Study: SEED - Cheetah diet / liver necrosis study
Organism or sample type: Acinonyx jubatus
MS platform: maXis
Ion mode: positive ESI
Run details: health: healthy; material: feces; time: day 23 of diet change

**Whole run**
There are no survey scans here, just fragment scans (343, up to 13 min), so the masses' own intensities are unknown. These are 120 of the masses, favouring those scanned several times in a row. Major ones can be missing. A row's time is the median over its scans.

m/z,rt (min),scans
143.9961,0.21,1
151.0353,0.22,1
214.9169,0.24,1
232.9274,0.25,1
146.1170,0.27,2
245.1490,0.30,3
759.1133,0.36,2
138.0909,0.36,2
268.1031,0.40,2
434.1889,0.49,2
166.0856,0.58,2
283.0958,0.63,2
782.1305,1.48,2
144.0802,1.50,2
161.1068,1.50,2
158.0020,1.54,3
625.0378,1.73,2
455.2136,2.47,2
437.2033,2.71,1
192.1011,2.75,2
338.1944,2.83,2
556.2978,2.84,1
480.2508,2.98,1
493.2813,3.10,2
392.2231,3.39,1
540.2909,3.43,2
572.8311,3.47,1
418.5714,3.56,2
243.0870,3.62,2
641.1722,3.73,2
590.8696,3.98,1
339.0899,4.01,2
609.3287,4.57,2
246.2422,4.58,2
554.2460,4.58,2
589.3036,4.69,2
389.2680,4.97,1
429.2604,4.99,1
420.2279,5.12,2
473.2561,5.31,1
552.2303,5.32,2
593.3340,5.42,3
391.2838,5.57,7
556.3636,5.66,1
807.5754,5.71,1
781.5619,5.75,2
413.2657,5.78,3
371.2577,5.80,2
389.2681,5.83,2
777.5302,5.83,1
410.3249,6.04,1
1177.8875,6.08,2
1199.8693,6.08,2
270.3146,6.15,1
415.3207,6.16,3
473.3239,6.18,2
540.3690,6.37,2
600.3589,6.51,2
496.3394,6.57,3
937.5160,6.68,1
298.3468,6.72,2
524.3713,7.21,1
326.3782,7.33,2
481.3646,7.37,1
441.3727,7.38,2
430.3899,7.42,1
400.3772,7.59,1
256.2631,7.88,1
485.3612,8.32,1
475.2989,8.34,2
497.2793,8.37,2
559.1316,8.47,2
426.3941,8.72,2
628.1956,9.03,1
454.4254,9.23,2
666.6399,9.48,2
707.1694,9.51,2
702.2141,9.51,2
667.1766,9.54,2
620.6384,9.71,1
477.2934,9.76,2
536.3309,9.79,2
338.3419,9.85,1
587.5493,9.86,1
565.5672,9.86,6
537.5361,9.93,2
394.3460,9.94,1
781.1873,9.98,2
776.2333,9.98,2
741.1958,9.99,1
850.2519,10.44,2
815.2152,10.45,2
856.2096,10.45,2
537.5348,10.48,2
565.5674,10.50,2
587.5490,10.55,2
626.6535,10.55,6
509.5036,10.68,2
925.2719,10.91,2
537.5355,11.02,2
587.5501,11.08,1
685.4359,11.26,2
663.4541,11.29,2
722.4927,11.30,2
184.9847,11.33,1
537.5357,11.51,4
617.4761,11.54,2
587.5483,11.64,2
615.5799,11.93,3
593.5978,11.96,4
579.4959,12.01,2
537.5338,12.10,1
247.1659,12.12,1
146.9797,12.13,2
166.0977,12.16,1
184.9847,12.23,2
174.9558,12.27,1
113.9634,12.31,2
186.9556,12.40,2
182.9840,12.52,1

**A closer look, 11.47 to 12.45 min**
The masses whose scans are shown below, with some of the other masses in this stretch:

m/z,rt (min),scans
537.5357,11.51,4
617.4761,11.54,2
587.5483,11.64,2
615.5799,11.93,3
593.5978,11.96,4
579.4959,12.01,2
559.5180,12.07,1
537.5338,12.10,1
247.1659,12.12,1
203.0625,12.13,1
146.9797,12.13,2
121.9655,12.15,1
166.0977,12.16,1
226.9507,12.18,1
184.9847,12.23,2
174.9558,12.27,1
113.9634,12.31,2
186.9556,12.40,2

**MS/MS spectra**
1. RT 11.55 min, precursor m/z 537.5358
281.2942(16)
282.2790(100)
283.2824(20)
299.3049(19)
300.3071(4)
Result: [M+H]+ of C34H68N2O2; a weak lead is N-[2-(hexadecanoylamino)ethyl]hexadecanamide, CCCCCCCCCCCCCCCC(=O)NCCNC(=O)CCCCCCCCCCCCCCC or something close to it. Class: Fatty Acyls.
Peaks:
- 281.2942: C18H37N2+
- 282.2790: C18H36NO+
- 299.3049: C18H39N2O+

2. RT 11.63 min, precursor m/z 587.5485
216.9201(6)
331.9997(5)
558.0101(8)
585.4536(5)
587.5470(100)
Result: Reads as inorganic or metal-containing ion. A better scan would help confirm this.

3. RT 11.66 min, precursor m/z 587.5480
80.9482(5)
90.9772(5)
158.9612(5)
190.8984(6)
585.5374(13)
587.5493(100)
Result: Reads as inorganic or metal-containing ion. A better scan would help confirm this.

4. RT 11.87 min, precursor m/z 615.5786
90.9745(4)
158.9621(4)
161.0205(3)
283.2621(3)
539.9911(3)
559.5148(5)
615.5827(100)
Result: Ion formula C38H76N2NaO2+; adduct and structure open. Another ion of the same compound would help confirm this.

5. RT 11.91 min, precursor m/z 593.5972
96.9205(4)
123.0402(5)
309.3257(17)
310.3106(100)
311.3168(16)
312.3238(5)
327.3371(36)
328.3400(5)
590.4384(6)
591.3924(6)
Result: [M+H]+ of C38H76N2O2; probably CCCCCCCCCCCCCCCCCC(=O)NCCNC(=O)CCCCCCCCCCCCCCCCC or a near isomer.
Peaks:
- 309.3257: C20H41N2+
- 310.3106: C20H40NO+
- 312.3238: C20H42NO+
- 327.3371: C20H43N2O+

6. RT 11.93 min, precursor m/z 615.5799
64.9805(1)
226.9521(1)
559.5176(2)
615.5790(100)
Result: Comes out with scan 5, and together they fit one molecule, C38H76N2O2, as [M+H]+ there and [M+Na]+ here. Going by this scan only: Reads as inorganic or metal-containing ion. A better scan would help confirm this.

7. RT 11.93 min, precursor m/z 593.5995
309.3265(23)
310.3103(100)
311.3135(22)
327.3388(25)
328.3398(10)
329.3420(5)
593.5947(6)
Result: Candidate ion formulas, none certain: C38H77N2O2+, score 0.48.

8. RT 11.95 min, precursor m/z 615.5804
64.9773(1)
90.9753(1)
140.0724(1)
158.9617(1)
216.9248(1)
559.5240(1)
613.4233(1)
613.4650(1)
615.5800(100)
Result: Elutes with scan 5, and together they fit one molecule, C38H76N2O2, as [M+H]+ there and [M+Na]+ here. Without that clue: Reads as inorganic or metal-containing ion. A better scan would help confirm this.

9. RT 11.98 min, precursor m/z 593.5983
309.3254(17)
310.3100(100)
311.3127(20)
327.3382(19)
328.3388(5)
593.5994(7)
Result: [M+H]+ of C38H76N2O2; probably CCCCCCCCCCCCCCCCCC(=O)NCCNC(=O)CCCCCCCCCCCCCCCCC or a near isomer. Class: Fatty Acyls.
Peaks:
- 309.3254: C20H41N2+
- 310.3100: C20H40NO+
- 327.3382: C20H43N2O+
- 593.5994: C38H77N2O2+ (precursor)

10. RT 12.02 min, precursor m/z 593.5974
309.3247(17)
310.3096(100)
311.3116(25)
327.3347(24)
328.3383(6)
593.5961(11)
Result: [M+H]+ of C38H76N2O2; probably CCCCCCCCCCCCCCCCCC(=O)NCCNC(=O)CCCCCCCCCCCCCCCCC or a near isomer.
Peaks:
- 309.3247: C20H41N2+
- 310.3096: C20H40NO+
- 327.3347: C20H43N2O+
- 593.5961: C38H77N2O2+ (precursor)

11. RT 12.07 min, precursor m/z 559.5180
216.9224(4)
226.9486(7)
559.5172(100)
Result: Reads as inorganic or metal-containing ion. A better scan would help confirm this.

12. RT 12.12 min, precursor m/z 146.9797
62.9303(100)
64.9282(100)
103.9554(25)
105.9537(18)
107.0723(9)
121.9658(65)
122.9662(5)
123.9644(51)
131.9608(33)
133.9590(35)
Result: Reads as inorganic or metal-containing ion.

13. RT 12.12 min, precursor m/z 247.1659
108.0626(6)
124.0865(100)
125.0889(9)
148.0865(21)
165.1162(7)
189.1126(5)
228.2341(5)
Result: Ion formula probably C12H19N6+.
Peaks:
- 124.0865: C6H10N3+
- 148.0865: C8H10N3+ (C4H9N3 lost)
- 189.1126: C10H13N4+ (C2H6N2 lost)

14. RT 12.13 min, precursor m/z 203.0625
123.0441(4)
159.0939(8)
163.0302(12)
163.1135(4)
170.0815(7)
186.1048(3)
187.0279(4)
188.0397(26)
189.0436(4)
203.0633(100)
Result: Ion formula C11H11N2S+; adduct and structure open. A better scan would help confirm this.

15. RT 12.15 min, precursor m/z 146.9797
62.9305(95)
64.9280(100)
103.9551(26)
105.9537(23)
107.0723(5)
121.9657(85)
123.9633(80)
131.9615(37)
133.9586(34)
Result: Reads as inorganic or metal-containing ion.

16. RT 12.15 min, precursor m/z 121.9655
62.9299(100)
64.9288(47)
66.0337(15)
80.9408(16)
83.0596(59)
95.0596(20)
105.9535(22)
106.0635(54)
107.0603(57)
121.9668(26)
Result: Reads as inorganic or metal-containing ion.

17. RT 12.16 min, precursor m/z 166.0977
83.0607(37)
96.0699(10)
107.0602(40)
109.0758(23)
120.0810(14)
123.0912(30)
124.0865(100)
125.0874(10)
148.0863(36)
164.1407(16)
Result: C8H12N3O+; most likely C8H11N3O as [M+H]+. No structure assigned. A better scan would help confirm this.
Peaks:
- 83.0607: C4H7N2+ (C4H5NO lost)
- 107.0602: C6H7N2+ (C2H5NO lost)
- 109.0758: C6H9N2+ (C2H3NO lost)
- 123.0912: C7H11N2+ (HNCO lost)
- 124.0865: C6H10N3+ (C2H2O lost)
- 148.0863: C8H10N3+ (H2O lost)

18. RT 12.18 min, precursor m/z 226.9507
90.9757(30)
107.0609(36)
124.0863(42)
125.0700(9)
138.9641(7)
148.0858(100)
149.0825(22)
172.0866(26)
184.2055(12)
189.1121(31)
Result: Reads as salt cluster ion. A better scan would help confirm this.

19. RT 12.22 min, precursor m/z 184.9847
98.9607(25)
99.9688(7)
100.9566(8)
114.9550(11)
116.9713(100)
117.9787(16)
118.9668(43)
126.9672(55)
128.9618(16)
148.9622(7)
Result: Reads as inorganic or metal-containing ion.

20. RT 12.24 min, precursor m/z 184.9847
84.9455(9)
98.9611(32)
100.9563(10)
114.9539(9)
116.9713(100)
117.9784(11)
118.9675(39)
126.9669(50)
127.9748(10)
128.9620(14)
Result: Reads as inorganic or metal-containing ion.

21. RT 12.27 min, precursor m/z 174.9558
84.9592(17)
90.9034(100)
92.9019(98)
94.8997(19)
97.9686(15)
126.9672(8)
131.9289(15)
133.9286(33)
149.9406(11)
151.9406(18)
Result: Reads as inorganic or metal-containing ion.

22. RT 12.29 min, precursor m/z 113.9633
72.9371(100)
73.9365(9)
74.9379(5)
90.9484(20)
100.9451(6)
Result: Reads as inorganic or metal-containing ion.

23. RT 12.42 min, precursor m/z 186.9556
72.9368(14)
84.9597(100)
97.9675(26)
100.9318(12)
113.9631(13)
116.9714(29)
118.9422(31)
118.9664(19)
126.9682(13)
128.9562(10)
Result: Reads as inorganic or metal-containing ion.

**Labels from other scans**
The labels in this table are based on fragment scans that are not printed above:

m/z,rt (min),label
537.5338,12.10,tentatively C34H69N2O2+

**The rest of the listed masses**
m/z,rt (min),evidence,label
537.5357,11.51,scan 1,"tentatively N-[2-(hexadecanoylamino)ethyl]hexadecanamide or an isomer, C34H68N2O2 [M+H]+, usually a lab contaminant"
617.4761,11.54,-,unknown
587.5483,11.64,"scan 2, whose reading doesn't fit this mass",unknown
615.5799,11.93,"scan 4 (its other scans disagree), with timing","probably [M+Na]+ of the molecule that gives 593.5978 (C38H76N2O2), usually a lab contaminant"
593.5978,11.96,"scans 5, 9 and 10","likely CCCCCCCCCCCCCCCCCC(=O)NCCNC(=O)CCCCCCCCCCCCCCCCC or an isomer, C38H76N2O2 [M+H]+, usually a lab contaminant"
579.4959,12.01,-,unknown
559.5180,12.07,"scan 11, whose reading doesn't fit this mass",unknown
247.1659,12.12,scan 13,tentatively C12H19N6+
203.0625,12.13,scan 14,probably C11H11N2S+
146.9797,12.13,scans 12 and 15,probably an inorganic or metal-containing ion
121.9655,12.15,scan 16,probably an inorganic or metal-containing ion
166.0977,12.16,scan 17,probably C8H11N3O [M+H]+
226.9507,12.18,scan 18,probably a salt cluster ion
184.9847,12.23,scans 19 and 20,probably an inorganic or metal-containing ion
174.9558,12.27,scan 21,probably an inorganic or metal-containing ion
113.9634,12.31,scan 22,probably an inorganic or metal-containing ion
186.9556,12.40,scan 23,probably an inorganic or metal-containing ion

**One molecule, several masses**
- At 11.96 min, 2 masses probably come from one molecule, likely CCCCCCCCCCCCCCCCCC(=O)NCCNC(=O)CCCCCCCCCCCCCCCCC or an isomer (C38H76N2O2), usually a lab contaminant: 593.5978 [M+H]+ and 615.5799 [M+Na]+.